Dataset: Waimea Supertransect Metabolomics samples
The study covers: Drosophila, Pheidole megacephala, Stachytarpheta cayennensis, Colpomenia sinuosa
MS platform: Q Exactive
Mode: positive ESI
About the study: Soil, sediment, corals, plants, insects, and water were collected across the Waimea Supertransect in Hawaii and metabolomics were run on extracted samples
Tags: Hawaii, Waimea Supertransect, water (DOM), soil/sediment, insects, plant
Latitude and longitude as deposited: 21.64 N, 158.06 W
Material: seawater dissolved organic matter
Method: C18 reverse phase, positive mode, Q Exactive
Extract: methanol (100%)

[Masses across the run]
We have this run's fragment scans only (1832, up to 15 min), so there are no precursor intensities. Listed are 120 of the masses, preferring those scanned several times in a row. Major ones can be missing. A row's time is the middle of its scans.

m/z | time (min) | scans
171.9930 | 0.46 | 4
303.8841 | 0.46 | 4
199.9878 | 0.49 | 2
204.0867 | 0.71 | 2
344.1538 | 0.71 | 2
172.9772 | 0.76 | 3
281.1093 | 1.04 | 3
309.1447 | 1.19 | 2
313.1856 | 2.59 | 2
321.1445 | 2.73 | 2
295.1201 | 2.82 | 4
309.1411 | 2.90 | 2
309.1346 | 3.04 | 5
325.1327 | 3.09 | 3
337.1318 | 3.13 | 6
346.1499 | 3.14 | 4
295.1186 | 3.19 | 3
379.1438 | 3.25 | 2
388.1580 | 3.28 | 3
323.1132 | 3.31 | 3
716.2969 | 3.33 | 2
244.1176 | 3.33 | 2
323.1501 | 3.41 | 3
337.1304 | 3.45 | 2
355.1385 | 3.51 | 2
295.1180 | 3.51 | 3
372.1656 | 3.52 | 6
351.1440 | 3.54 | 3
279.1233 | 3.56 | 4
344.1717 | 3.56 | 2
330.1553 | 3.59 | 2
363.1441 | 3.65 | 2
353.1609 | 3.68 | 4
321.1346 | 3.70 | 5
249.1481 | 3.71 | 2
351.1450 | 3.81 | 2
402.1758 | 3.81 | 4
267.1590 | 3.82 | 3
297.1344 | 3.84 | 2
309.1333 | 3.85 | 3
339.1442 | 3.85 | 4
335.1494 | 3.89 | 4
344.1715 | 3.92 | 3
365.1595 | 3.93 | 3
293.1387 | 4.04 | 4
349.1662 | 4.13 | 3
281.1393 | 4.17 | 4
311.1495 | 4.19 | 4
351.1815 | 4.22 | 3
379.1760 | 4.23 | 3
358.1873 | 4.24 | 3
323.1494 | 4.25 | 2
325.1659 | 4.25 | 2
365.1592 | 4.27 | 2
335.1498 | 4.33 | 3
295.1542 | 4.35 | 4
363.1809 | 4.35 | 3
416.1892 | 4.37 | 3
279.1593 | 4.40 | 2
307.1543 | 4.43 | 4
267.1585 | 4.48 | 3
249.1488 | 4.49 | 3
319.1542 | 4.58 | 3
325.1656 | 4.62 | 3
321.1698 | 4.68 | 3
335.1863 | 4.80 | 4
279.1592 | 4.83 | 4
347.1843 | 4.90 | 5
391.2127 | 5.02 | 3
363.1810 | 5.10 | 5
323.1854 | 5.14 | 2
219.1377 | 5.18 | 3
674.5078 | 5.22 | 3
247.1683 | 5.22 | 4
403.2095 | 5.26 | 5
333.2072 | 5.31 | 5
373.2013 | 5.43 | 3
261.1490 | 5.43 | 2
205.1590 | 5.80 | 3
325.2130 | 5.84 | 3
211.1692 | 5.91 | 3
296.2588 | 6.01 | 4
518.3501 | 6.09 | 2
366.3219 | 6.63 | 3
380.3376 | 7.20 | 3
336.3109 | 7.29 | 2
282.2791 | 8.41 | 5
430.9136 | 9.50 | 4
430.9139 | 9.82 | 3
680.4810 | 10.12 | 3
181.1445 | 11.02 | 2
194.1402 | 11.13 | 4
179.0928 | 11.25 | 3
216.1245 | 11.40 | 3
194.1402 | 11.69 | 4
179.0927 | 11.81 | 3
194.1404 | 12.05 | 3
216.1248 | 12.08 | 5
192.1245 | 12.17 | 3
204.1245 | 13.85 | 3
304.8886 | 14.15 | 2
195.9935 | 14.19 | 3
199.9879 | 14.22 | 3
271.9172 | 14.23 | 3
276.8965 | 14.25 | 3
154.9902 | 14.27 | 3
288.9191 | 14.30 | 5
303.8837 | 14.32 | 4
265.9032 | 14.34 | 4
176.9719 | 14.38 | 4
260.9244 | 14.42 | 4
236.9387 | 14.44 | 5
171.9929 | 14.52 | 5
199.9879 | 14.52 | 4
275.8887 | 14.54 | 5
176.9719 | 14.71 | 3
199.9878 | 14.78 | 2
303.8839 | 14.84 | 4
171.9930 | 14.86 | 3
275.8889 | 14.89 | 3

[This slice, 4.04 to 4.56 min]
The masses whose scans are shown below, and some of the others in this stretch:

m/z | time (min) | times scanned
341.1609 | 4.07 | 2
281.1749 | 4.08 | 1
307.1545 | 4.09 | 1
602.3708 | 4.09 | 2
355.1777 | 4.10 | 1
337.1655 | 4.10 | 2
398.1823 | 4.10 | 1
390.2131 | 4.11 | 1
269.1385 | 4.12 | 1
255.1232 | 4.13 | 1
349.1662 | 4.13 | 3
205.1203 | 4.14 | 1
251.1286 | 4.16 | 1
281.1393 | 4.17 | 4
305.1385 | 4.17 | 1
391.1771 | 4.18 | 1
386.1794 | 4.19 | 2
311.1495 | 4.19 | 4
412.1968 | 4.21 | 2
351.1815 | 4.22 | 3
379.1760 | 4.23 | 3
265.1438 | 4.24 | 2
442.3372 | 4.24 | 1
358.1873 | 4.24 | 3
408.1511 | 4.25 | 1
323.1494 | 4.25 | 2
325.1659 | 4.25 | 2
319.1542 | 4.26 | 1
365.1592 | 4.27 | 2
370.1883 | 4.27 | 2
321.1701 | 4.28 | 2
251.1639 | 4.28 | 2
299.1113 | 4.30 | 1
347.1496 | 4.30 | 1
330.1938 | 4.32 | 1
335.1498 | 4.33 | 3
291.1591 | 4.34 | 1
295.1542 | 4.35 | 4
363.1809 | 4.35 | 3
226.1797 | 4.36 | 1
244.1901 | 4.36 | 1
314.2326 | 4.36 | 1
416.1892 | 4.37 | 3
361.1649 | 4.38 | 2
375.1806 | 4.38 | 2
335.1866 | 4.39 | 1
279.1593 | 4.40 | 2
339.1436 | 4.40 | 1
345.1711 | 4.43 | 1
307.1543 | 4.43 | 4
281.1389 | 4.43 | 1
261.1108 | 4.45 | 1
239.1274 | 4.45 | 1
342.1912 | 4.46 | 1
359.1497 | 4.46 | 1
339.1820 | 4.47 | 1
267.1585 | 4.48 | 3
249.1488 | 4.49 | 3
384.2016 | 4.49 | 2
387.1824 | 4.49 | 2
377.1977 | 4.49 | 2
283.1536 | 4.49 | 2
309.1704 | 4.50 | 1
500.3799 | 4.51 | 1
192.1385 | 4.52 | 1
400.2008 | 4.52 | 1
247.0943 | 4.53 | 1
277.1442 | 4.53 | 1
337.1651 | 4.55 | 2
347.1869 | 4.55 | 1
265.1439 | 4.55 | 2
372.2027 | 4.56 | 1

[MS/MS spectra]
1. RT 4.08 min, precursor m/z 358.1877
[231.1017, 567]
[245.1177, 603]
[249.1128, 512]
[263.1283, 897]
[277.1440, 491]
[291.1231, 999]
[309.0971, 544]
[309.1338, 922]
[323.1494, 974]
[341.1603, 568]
C17H28NO7+; most likely C17H24O7 as [M+NH4]+. No structure assigned. Likely class: Prenol lipids.
Peaks: m/z 341.1603 C17H25O7+ loss of NH3 | m/z 323.1494 C17H23O6+ loss of H2O + NH3 | m/z 309.1338 C16H21O6+ | m/z 291.1231 C16H19O5+ | m/z 277.1440 C16H21O4+ | m/z 263.1283 C15H19O4+ | m/z 249.1128 C14H17O4+ | m/z 245.1177 C15H17O3+ | m/z 231.1017 C14H15O3+

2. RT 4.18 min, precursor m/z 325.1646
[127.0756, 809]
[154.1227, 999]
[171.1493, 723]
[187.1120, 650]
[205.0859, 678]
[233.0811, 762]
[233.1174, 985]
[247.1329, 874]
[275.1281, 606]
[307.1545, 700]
C17H25O6+; most likely C17H24O6 as [M+H]+. No structure assigned.
Peaks: m/z 307.1545 C17H23O5+ loss of H2O | m/z 275.1281 C16H19O4+ | m/z 247.1329 C15H19O3+ loss of C2H6O3 | m/z 233.1174 C14H17O3+ loss of C3H8O3 | m/z 205.0859 C12H13O3+ | m/z 187.1120 C13H15O+ | m/z 127.0756 C7H11O2+

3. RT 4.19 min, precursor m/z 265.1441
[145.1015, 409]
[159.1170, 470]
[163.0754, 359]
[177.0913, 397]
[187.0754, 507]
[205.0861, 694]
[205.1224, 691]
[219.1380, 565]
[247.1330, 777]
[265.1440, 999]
Ion formula C15H21O4+; adduct and structure open.
Peaks: m/z 265.1440 C15H21O4+ (precursor) | m/z 247.1330 C15H19O3+ loss of H2O | m/z 219.1380 C14H19O2+ loss of CH2O2 | m/z 205.1224 C13H17O2+ loss of C2H4O2 | m/z 205.0861 C12H13O3+ loss of C3H8O | m/z 187.0754 C12H11O2+ | m/z 177.0913 C11H13O2+ loss of C4H8O2 | m/z 163.0754 C10H11O2+ | m/z 159.1170 C12H15+ | m/z 145.1015 C11H13+

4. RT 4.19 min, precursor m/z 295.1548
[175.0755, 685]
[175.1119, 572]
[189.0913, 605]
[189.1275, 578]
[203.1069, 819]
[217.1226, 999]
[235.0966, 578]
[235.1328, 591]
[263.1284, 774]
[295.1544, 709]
Ion formula C16H23O5+; adduct and structure open.
Peaks: m/z 295.1544 C16H23O5+ (precursor) | m/z 263.1284 C15H19O4+ loss of CH4O | m/z 235.1328 C14H19O3+ loss of C2H4O2 | m/z 235.0966 C13H15O4+ loss of C3H8O | m/z 217.1226 C14H17O2+ loss of C2H6O3 | m/z 203.1069 C13H15O2+ loss of C3H8O3 | m/z 189.1275 C13H17O+ | m/z 189.0913 C12H13O2+ | m/z 175.1119 C12H15O+ | m/z 175.0755 C11H11O2+

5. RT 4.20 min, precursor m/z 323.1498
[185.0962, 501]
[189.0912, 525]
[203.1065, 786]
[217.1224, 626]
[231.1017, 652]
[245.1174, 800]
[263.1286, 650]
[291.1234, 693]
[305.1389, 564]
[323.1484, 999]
Appears at about the same time as scan 1, and together they fit one molecule, C17H24O7, as [M+NH4]+ there and [M+H-H2O]+ here. That would make the ion C17H23O6+.
Peaks: m/z 323.1484 C17H23O6+ (precursor) | m/z 305.1389 C17H21O5+ loss of H2O | m/z 291.1234 C16H19O5+ loss of CH4O | m/z 263.1286 C15H19O4+ loss of C2H4O2 | m/z 245.1174 C15H17O3+ loss of C2H6O3 | m/z 231.1017 C14H15O3+ loss of C3H8O3 | m/z 217.1224 C14H17O2+ | m/z 203.1065 C13H15O2+ | m/z 189.0912 C12H13O2+ | m/z 185.0962 C13H13O+

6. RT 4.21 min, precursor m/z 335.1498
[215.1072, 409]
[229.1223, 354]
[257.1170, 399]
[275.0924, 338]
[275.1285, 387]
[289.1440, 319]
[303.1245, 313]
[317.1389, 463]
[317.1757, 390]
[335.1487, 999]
Ion formula C18H23O6+; adduct and structure open.
Peaks: m/z 335.1487 C18H23O6+ (precursor) | m/z 317.1389 C18H21O5+ loss of H2O | m/z 303.1245 C17H19O5+ loss of CH4O | m/z 289.1440 C17H21O4+ loss of CH2O2 | m/z 275.1285 C16H19O4+ loss of C2H4O2 | m/z 275.0924 C15H15O5+ loss of C3H8O | m/z 257.1170 C16H17O3+ loss of C2H6O3 | m/z 229.1223 C15H17O2+ | m/z 215.1072 C14H15O2+

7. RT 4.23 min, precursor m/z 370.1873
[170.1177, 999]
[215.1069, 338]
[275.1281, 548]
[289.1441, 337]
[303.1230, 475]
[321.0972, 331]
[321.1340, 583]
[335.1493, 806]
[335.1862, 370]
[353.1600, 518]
Likely metal adduct ion.

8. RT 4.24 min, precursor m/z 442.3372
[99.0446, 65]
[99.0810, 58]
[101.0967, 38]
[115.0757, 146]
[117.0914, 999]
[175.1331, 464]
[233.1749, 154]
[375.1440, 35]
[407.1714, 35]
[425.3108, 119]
Tentatively PPG (7), CC(O)COC(C)COC(C)COC(C)COC(C)COC(C)COC(C)CO (C21H44O8, [M+NH4]+). Likely class: Organooxygen compounds.
Peaks: m/z 425.3108 C21H45O8+ loss of NH3 | m/z 233.1749 C12H25O4+ | m/z 175.1331 C9H19O3+ | m/z 117.0914 C6H13O2+ | m/z 115.0757 C6H11O2+ | m/z 99.0810 C6H11O+ | m/z 99.0446 C5H7O2+
Chance of each structure for C21H44O8 [M+NH4]+: 66% PPG (7), CC(O)COC(C)COC(C)COC(C)COC(C)COC(C)COC(C)CO | 4% CC(O)COCC(C)OCC(C)OCC(C)OCC(C)OCC(C)OCC(C)O | 30% something else

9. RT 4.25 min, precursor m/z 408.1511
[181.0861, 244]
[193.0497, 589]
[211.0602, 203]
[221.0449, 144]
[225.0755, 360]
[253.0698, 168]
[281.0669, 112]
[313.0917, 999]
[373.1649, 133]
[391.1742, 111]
Best ion formula, uncertain: C16H26NO11+.
Peaks: m/z 313.0917 C14H17O8+ | m/z 281.0669 C13H13O7+ | m/z 225.0755 C11H13O5+ | m/z 221.0449 C11H9O5+ | m/z 211.0602 C10H11O5+ | m/z 193.0497 C10H9O4+ | m/z 181.0861 C10H13O3+

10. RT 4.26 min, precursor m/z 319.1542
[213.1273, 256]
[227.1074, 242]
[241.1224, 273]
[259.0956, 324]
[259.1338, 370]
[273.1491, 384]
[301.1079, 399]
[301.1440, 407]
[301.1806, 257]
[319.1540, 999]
Ion formula C18H23O5+; adduct and structure open.
Peaks: m/z 319.1540 C18H23O5+ (precursor) | m/z 301.1440 C18H21O4+ loss of H2O | m/z 273.1491 C17H21O3+ loss of CH2O2 | m/z 259.1338 C16H19O3+ loss of C2H4O2 | m/z 241.1224 C16H17O2+ loss of C2H6O3 | m/z 227.1074 C15H15O2+ loss of C3H8O3 | m/z 213.1273 C15H17O+

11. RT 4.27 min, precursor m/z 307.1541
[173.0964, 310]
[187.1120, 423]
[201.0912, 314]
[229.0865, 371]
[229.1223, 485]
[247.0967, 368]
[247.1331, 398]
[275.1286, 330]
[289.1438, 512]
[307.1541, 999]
Ion formula C17H23O5+; adduct and structure open.
Peaks: m/z 307.1541 C17H23O5+ (precursor) | m/z 289.1438 C17H21O4+ loss of H2O | m/z 275.1286 C16H19O4+ loss of CH4O | m/z 247.1331 C15H19O3+ loss of C2H4O2 | m/z 247.0967 C14H15O4+ loss of C3H8O | m/z 229.1223 C15H17O2+ loss of C2H6O3 | m/z 229.0865 C14H13O3+ | m/z 201.0912 C13H13O2+ | m/z 187.1120 C13H15O+ | m/z 173.0964 C12H13O+

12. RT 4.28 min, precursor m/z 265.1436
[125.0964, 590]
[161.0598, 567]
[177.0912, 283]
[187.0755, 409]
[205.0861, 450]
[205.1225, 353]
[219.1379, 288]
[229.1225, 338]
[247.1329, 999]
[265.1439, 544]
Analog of parthenolide (C=C1C(=O)OC2C1CCC(C)=CCCC1(C)OC21); mass difference +15.9949, +O. That gives C15H20O4 ([M+H]+). Treat the relationship as a lead only.
Peaks: m/z 265.1439 C15H21O4+ (precursor) | m/z 247.1329 C15H19O3+ loss of H2O | m/z 229.1225 C15H17O2+ loss of 2 H2O | m/z 219.1379 C14H19O2+ loss of CH2O2 | m/z 205.1225 C13H17O2+ loss of C2H4O2 | m/z 205.0861 C12H13O3+ loss of C3H8O | m/z 187.0755 C12H11O2+ | m/z 177.0912 C11H13O2+ loss of C4H8O2 | m/z 125.0964 C8H13O+

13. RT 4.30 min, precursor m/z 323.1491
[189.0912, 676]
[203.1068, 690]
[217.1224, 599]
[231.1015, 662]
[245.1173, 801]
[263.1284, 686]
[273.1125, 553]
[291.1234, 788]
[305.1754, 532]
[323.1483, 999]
This mass peaks at the same time as that of scan 1, and together they fit one molecule, C17H24O7, as [M+NH4]+ there and [M+H-H2O]+ here. The ion is then C17H23O6+.
Peaks: m/z 323.1483 C17H23O6+ (precursor) | m/z 291.1234 C16H19O5+ loss of CH4O | m/z 273.1125 C16H17O4+ | m/z 263.1284 C15H19O4+ loss of C2H4O2 | m/z 245.1173 C15H17O3+ loss of C2H6O3 | m/z 231.1015 C14H15O3+ loss of C3H8O3 | m/z 217.1224 C14H17O2+ | m/z 203.1068 C13H15O2+ | m/z 189.0912 C12H13O2+

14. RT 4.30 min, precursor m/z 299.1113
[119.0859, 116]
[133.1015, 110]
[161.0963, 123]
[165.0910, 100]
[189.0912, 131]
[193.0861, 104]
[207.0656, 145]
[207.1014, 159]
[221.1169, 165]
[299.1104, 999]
Tentatively Triethyl citrate, CCOC(=O)CC(O)(CC(=O)OCC)C(=O)OCC (C12H20O7, [M+Na]+). This ion alone may not settle the call.
Peaks: m/z 299.1104 C12H20NaO7+ (precursor) | m/z 221.1169 C11H18NaO3+ loss of CH2O4 | m/z 207.1014 C12H15O3+ | m/z 207.0656 C11H11O4+ | m/z 193.0861 C11H13O3+ | m/z 165.0910 C10H13O2+ | m/z 161.0963 C11H13O+ | m/z 133.1015 C10H13+ | m/z 119.0859 C9H11+

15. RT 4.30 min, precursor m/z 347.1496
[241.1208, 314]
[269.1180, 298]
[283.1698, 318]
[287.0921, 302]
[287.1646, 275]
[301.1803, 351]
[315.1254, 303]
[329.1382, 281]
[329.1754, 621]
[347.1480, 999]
Elutes with scan 2, and the two masses fit one molecule, C17H24O6, as [M+H]+ there and [M+Na]+ here. Going by this scan only: Ion formula C19H23O6+; adduct and structure open. A better scan would help confirm this.
Peaks: m/z 347.1480 C19H23O6+ (precursor) | m/z 329.1382 C19H21O5+ loss of H2O | m/z 315.1254 C18H19O5+ loss of CH4O | m/z 287.0921 C16H15O5+ loss of C3H8O | m/z 269.1180 C17H17O3+ loss of C2H6O3

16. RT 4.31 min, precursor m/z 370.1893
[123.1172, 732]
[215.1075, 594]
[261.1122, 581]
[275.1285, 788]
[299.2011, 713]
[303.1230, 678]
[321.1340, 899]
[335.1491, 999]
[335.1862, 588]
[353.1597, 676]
C18H28NO7+; most likely C18H24O7 as [M+NH4]+. No structure assigned.
Peaks: m/z 353.1597 C18H25O7+ loss of NH3 | m/z 335.1491 C18H23O6+ loss of H2O + NH3 | m/z 321.1340 C17H21O6+ | m/z 303.1230 C17H19O5+ | m/z 275.1285 C16H19O4+ | m/z 261.1122 C15H17O4+ | m/z 123.1172 C9H15+

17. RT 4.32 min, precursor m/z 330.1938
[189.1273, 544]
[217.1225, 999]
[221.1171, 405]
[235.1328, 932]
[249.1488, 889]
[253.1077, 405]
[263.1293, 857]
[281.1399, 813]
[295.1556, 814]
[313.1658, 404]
C16H28NO6+; most likely C16H24O6 as [M+NH4]+. No structure assigned.
Peaks: m/z 313.1658 C16H25O6+ loss of NH3 | m/z 295.1556 C16H23O5+ loss of H2O + NH3 | m/z 281.1399 C15H21O5+ | m/z 263.1293 C15H19O4+ | m/z 253.1077 C13H17O5+ | m/z 249.1488 C15H21O3+ | m/z 235.1328 C14H19O3+ | m/z 221.1171 C13H17O3+ | m/z 217.1225 C14H17O2+ | m/z 189.1273 C13H17O+

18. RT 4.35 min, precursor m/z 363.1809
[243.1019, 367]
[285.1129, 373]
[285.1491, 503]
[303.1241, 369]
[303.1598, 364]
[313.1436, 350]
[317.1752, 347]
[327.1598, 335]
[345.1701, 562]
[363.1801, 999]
Best ion formula, uncertain: C20H27O6+.
Peaks: m/z 363.1801 C20H27O6+ (precursor) | m/z 345.1701 C20H25O5+ loss of H2O | m/z 327.1598 C20H23O4+ loss of 2 H2O | m/z 317.1752 C19H25O4+ loss of CH2O2 | m/z 313.1436 C19H21O4+ | m/z 303.1598 C18H23O4+ loss of C2H4O2 | m/z 303.1241 C17H19O5+ loss of C3H8O | m/z 285.1491 C18H21O3+ loss of C2H6O3 | m/z 285.1129 C17H17O4+ | m/z 243.1019 C15H15O3+

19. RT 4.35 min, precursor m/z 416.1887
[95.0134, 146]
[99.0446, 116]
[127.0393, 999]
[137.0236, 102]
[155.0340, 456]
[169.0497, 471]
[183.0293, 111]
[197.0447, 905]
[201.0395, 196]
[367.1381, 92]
Ranked ion formulas (unconfirmed): C17H31NNaO9+, score 0.22. Fragments with one fitting formula: 99.0446 C5H7O2+, 95.0134 C5H3O2+.

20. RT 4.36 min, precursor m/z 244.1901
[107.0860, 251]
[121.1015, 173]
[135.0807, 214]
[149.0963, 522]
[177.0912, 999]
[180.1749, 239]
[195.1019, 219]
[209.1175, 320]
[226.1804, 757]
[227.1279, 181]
Best ion formula, uncertain: C13H26NO3+.
Peaks: m/z 226.1804 C13H24NO2+ loss of H2O | m/z 180.1749 C12H22N+ loss of CH2O2 + H2O | m/z 149.0963 C10H13O+ | m/z 121.1015 C9H13+ | m/z 107.0860 C8H11+

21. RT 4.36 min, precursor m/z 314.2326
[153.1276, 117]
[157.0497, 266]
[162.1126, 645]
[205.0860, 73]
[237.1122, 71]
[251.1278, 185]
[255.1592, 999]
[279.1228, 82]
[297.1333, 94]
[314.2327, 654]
Best ion formula, uncertain: C17H32NO4+.
Peaks: m/z 314.2327 C17H32NO4+ (precursor) | m/z 255.1592 C14H23O4+ loss of C3H9N | m/z 162.1126 C7H16NO3+ | m/z 157.0497 C7H9O4+ | m/z 153.1276 C10H17O+

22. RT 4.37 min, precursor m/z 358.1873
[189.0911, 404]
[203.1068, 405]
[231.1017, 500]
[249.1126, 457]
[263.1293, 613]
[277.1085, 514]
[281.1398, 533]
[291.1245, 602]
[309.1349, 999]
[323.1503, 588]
C17H28NO7+; most likely C17H24O7 as [M+NH4]+. No structure assigned.
Peaks: m/z 323.1503 C17H23O6+ loss of H2O + NH3 | m/z 309.1349 C16H21O6+ | m/z 291.1245 C16H19O5+ | m/z 281.1398 C15H21O5+ loss of C2H7NO2 | m/z 277.1085 C15H17O5+ | m/z 263.1293 C15H19O4+ | m/z 249.1126 C14H17O4+ | m/z 231.1017 C14H15O3+ | m/z 189.0911 C12H13O2+

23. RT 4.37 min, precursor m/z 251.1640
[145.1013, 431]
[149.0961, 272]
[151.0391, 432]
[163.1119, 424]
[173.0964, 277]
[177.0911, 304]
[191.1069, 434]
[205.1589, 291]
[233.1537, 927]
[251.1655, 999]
C15H23O3+; most likely C15H22O3 as [M+H]+. No structure assigned.
Peaks: m/z 251.1655 C15H23O3+ (precursor) | m/z 233.1537 C15H21O2+ loss of H2O | m/z 205.1589 C14H21O+ loss of CH2O2 | m/z 191.1069 C12H15O2+ loss of C3H8O | m/z 177.0911 C11H13O2+ loss of C4H10O | m/z 173.0964 C12H13O+ | m/z 163.1119 C11H15O+ loss of C4H8O2 | m/z 151.0391 C8H7O3+ | m/z 149.0961 C10H13O+ | m/z 145.1013 C11H13+

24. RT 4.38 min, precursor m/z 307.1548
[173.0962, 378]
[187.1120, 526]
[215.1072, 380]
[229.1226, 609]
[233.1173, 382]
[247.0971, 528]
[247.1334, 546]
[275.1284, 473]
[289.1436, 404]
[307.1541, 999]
Ion formula C17H23O5+; adduct and structure open.
Peaks: m/z 307.1541 C17H23O5+ (precursor) | m/z 289.1436 C17H21O4+ loss of H2O | m/z 275.1284 C16H19O4+ loss of CH4O | m/z 247.1334 C15H19O3+ loss of C2H4O2 | m/z 247.0971 C14H15O4+ loss of C3H8O | m/z 233.1173 C14H17O3+ loss of C3H6O2 | m/z 229.1226 C15H17O2+ loss of C2H6O3 | m/z 215.1072 C14H15O2+ loss of C3H8O3 | m/z 187.1120 C13H15O+ | m/z 173.0962 C12H13O+

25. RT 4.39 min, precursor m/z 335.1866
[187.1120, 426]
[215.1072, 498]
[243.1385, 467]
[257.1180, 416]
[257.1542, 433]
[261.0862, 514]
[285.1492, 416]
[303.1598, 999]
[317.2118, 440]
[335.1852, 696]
Best ion formula, uncertain: C19H27O5+.
Peaks: m/z 335.1852 C19H27O5+ (precursor) | m/z 303.1598 C18H23O4+ loss of CH4O | m/z 285.1492 C18H21O3+ | m/z 257.1542 C17H21O2+ loss of C2H6O3 | m/z 257.1180 C16H17O3+ | m/z 243.1385 C16H19O2+ loss of C3H8O3 | m/z 215.1072 C14H15O2+ | m/z 187.1120 C13H15O+

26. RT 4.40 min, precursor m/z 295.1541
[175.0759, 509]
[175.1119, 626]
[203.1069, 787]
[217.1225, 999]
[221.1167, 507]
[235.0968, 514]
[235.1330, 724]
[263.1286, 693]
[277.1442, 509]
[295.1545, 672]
Ion formula C16H23O5+; adduct and structure open.
Peaks: m/z 295.1545 C16H23O5+ (precursor) | m/z 277.1442 C16H21O4+ loss of H2O | m/z 263.1286 C15H19O4+ loss of CH4O | m/z 235.1330 C14H19O3+ loss of C2H4O2 | m/z 235.0968 C13H15O4+ loss of C3H8O | m/z 221.1167 C13H17O3+ loss of C3H6O2 | m/z 217.1225 C14H17O2+ loss of C2H6O3 | m/z 203.1069 C13H15O2+ loss of C3H8O3 | m/z 175.1119 C12H15O+ | m/z 175.0759 C11H11O2+

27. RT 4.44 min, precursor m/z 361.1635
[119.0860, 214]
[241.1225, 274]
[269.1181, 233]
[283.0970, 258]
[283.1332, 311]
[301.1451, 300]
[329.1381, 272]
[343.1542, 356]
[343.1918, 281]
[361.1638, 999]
C20H25O6+; most likely C20H24O6 as [M+H]+. No structure assigned.
Peaks: m/z 361.1638 C20H25O6+ (precursor) | m/z 343.1542 C20H23O5+ loss of H2O | m/z 329.1381 C19H21O5+ loss of CH4O | m/z 301.1451 C18H21O4+ loss of C2H4O2 | m/z 283.1332 C18H19O3+ loss of C2H6O3 | m/z 283.0970 C17H15O4+ | m/z 269.1181 C17H17O3+ loss of C3H8O3 | m/z 241.1225 C16H17O2+ | m/z 119.0860 C9H11+

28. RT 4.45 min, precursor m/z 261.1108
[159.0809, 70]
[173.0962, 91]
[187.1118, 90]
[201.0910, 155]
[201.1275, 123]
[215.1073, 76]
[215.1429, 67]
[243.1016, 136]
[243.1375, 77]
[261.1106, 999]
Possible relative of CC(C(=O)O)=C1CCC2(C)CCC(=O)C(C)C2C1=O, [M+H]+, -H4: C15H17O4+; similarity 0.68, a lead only. Ranked ion formulas (unconfirmed): C15H17O4+, score 0.89. Assuming C15H17O4+: peaks explained: 243.1016 C15H15O3+, 215.1073 C14H15O2+, 201.0910 C13H13O2+, 187.1118 C13H15O+, 173.0962 C12H13O+, 159.0809 C11H11O+. Precursor loses H2O to 243.1016, CH2O2 to 215.1073, C2H4O2 to 201.0910, C2H2O3 to 187.1118.

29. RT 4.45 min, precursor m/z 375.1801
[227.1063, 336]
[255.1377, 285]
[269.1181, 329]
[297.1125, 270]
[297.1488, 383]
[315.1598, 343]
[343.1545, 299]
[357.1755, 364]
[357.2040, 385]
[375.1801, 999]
Ion formula C21H27O6+; adduct and structure open.
Peaks: m/z 375.1801 C21H27O6+ (precursor) | m/z 343.1545 C20H23O5+ loss of CH4O | m/z 315.1598 C19H23O4+ loss of C2H4O2 | m/z 297.1488 C19H21O3+ loss of C2H6O3 | m/z 297.1125 C18H17O4+ | m/z 269.1181 C17H17O3+ | m/z 255.1377 C17H19O2+ | m/z 227.1063 C15H15O2+

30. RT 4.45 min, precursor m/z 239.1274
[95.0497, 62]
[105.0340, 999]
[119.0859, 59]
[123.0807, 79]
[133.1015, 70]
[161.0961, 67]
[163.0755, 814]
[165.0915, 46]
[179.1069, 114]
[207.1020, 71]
C13H19O4+; most likely C13H18O4 as [M+H]+. No structure assigned. Likely class: Benzene and substituted derivatives.
Peaks: m/z 207.1020 C12H15O3+ loss of CH4O | m/z 179.1069 C11H15O2+ loss of C2H4O2 | m/z 165.0915 C10H13O2+ loss of C3H6O2 | m/z 163.0755 C10H11O2+ loss of C3H8O2 | m/z 161.0961 C11H13O+ loss of C2H6O3 | m/z 133.1015 C10H13+ | m/z 123.0807 C8H11O+ | m/z 119.0859 C9H11+ | m/z 105.0340 C7H5O+ | m/z 95.0497 C6H7O+

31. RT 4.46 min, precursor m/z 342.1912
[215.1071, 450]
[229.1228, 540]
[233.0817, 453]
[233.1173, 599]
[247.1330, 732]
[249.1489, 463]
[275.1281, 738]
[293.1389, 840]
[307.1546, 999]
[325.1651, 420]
C17H28NO6+; most likely C17H24O6 as [M+NH4]+. No structure assigned.
Peaks: m/z 325.1651 C17H25O6+ loss of NH3 | m/z 307.1546 C17H23O5+ loss of H2O + NH3 | m/z 293.1389 C16H21O5+ | m/z 275.1281 C16H19O4+ | m/z 249.1489 C15H21O3+ loss of C2H7NO3 | m/z 247.1330 C15H19O3+ | m/z 233.1173 C14H17O3+ | m/z 229.1228 C15H17O2+ | m/z 215.1071 C14H15O2+

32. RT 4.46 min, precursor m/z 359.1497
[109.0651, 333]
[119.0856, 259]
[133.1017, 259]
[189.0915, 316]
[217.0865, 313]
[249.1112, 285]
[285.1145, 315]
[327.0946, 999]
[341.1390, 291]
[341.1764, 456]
Ion formula C20H23O6+; adduct and structure open.
Peaks: m/z 341.1390 C20H21O5+ loss of H2O | m/z 285.1145 C17H17O4+ loss of C3H6O2 | m/z 217.0865 C13H13O3+ | m/z 189.0915 C12H13O2+ | m/z 133.1017 C10H13+ | m/z 119.0856 C9H11+ | m/z 109.0651 C7H9O+
Chance of each structure: 39% Triptonide, CC(C)C12OC1C1OC13C1(C)CCC4=C(COC4=O)C1CC1OC13C2=O as [M+H]+ | 10% Triptolidenol, CC(C)(O)C12OC1C1OC13C1(C)CCC4=C(COC4=O)C1CC1OC13C2O as [M+H-H2O]+ | 4% Columbin, CC12CC(c3ccoc3)OC(=O)C1CCC1(C)C2C2C=CC1(O)C(=O)O2 as [M+H]+ | 3% C=C1CCC2(O)OC(=O)C(C)=C2C2C1C13OC1(CC(C)C3=O)C1OC21C as [M+H]+ | 44% something else

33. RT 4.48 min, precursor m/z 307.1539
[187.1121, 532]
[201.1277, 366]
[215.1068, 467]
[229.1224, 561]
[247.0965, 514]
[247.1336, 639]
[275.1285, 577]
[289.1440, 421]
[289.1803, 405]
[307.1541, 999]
Elutes with scan 31, and together they fit one molecule, C17H24O6, as [M+NH4]+ there and [M+H-H2O]+ here. That would make the ion C17H23O5+.
Peaks: m/z 307.1541 C17H23O5+ (precursor) | m/z 289.1440 C17H21O4+ loss of H2O | m/z 275.1285 C16H19O4+ loss of CH4O | m/z 247.1336 C15H19O3+ loss of C2H4O2 | m/z 247.0965 C14H15O4+ loss of C3H8O | m/z 229.1224 C15H17O2+ loss of C2H6O3 | m/z 215.1068 C14H15O2+ loss of C3H8O3 | m/z 201.1277 C14H17O+ | m/z 187.1121 C13H15O+

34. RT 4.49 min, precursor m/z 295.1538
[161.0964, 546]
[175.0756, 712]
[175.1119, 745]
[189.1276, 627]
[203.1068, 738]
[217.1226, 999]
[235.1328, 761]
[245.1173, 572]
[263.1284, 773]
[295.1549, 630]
C16H23O5+; most likely C16H22O5 as [M+H]+. No structure assigned.
Peaks: m/z 295.1549 C16H23O5+ (precursor) | m/z 263.1284 C15H19O4+ loss of CH4O | m/z 245.1173 C15H17O3+ | m/z 235.1328 C14H19O3+ loss of C2H4O2 | m/z 217.1226 C14H17O2+ loss of C2H6O3 | m/z 203.1068 C13H15O2+ loss of C3H8O3 | m/z 189.1276 C13H17O+ | m/z 175.1119 C12H15O+ | m/z 175.0756 C11H11O2+ | m/z 161.0964 C11H13O+

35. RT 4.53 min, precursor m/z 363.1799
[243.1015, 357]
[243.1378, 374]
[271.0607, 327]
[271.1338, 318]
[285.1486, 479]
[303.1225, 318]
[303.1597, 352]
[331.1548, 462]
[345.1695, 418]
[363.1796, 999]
C20H27O6+; most likely C20H26O6 as [M+H]+. No structure assigned.
Peaks: m/z 363.1796 C20H27O6+ (precursor) | m/z 345.1695 C20H25O5+ loss of H2O | m/z 331.1548 C19H23O5+ loss of CH4O | m/z 303.1597 C18H23O4+ loss of C2H4O2 | m/z 303.1225 C17H19O5+ loss of C3H8O | m/z 285.1486 C18H21O3+ loss of C2H6O3 | m/z 271.1338 C17H19O3+ loss of C3H8O3 | m/z 243.1378 C16H19O2+ | m/z 243.1015 C15H15O3+

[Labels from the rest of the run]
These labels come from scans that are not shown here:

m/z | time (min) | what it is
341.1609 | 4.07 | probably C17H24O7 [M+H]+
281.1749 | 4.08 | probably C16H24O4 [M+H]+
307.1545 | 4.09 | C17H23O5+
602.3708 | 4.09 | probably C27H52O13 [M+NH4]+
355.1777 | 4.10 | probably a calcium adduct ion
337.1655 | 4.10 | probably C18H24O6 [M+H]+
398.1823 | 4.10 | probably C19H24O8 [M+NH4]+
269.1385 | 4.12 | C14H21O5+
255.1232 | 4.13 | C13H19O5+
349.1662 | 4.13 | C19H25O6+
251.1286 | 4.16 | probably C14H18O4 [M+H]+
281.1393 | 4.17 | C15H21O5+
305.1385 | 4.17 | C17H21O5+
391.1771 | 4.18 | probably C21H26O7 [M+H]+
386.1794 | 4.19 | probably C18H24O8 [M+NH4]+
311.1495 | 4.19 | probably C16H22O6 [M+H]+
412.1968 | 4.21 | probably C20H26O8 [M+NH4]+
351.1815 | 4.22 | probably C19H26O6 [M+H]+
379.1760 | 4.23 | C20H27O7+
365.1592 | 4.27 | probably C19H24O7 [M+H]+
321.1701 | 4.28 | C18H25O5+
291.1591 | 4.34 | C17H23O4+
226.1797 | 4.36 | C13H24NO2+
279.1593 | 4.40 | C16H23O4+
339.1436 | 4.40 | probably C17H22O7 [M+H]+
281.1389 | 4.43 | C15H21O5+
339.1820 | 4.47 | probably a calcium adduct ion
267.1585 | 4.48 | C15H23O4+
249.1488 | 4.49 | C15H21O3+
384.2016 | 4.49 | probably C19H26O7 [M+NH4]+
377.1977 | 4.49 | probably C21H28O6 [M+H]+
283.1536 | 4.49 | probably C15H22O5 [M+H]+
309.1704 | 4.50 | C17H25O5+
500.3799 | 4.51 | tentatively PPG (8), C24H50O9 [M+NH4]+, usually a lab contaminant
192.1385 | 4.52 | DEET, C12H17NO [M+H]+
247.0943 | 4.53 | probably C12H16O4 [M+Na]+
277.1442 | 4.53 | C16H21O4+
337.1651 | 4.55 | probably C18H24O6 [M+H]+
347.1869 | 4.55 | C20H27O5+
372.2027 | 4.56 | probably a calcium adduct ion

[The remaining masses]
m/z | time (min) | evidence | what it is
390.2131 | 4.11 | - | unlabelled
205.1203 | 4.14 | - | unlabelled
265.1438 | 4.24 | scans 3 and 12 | probably C15H20O4 [M+H]+
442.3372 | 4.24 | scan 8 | tentatively PPG (7), C21H44O8 [M+NH4]+, usually a lab contaminant
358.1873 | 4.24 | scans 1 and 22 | probably C17H24O7 [M+NH4]+
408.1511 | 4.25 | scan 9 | tentatively C16H26NO11+
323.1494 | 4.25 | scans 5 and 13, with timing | probably [M+H-H2O]+ of the molecule that gives 358.1873 (C17H24O7)
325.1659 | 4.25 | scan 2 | probably C17H24O6 [M+H]+
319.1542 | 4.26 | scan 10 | C18H23O5+
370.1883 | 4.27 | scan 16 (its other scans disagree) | probably C18H24O7 [M+NH4]+
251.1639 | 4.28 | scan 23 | probably C15H22O3 [M+H]+
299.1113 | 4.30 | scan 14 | tentatively Triethyl citrate, C12H20O7 [M+Na]+, usually a lab contaminant
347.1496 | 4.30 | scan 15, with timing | probably C19H23O6+, though it may just be [M+Na]+ of the molecule that gives 325.1659 (C17H24O6)
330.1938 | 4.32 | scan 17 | probably C16H24O6 [M+NH4]+
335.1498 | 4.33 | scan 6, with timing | C18H23O6+, though it may just be [M+Na]+ of the molecule that gives 330.1938 (C16H24O6)
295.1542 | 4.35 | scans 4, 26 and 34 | probably C16H22O5 [M+H]+
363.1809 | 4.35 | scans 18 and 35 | probably C20H26O6 [M+H]+
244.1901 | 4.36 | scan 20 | tentatively C13H26NO3+
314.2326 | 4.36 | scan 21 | tentatively C17H32NO4+
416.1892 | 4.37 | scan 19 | unlabelled
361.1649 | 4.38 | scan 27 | probably C20H24O6 [M+H]+
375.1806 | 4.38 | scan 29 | C21H27O6+
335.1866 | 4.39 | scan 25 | tentatively C19H27O5+
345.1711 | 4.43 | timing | probably [M+H-H2O]+ of the molecule that gives 363.1809 (C20H26O6)
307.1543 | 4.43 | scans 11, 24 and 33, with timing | probably [M+H-H2O]+ of the molecule that gives 342.1912 (C17H24O6)
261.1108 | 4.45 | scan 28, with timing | probably [M+Na]+ of the molecule that gives 239.1274 (C13H18O4)
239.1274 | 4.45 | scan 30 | probably C13H18O4 [M+H]+
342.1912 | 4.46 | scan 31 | probably C17H24O6 [M+NH4]+
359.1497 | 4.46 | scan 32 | C20H23O6+
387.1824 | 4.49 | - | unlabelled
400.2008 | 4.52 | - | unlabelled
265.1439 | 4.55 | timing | probably [M+H-H2O]+ of the molecule that gives 283.1536 (C15H22O5)

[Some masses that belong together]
- At 4.24 min, 2 masses probably come from one molecule, C17H24O7: 358.1873 [M+NH4]+ and 323.1494 [M+H-H2O]+.
- At 4.35 min, 2 masses probably come from one molecule, C20H26O6: 363.1809 [M+H]+ and 345.1711 [M+H-H2O]+.
- At 4.45 min, 2 masses probably come from one molecule, C13H18O4: 239.1274 [M+H]+ and 261.1108 [M+Na]+.
- At 4.46 min, 2 masses probably come from one molecule, C17H24O6: 342.1912 [M+NH4]+ and 307.1543 [M+H-H2O]+.
- At 4.49 min, 2 masses probably come from one molecule, C15H22O5: 283.1536 [M+H]+ and 265.1439 [M+H-H2O]+.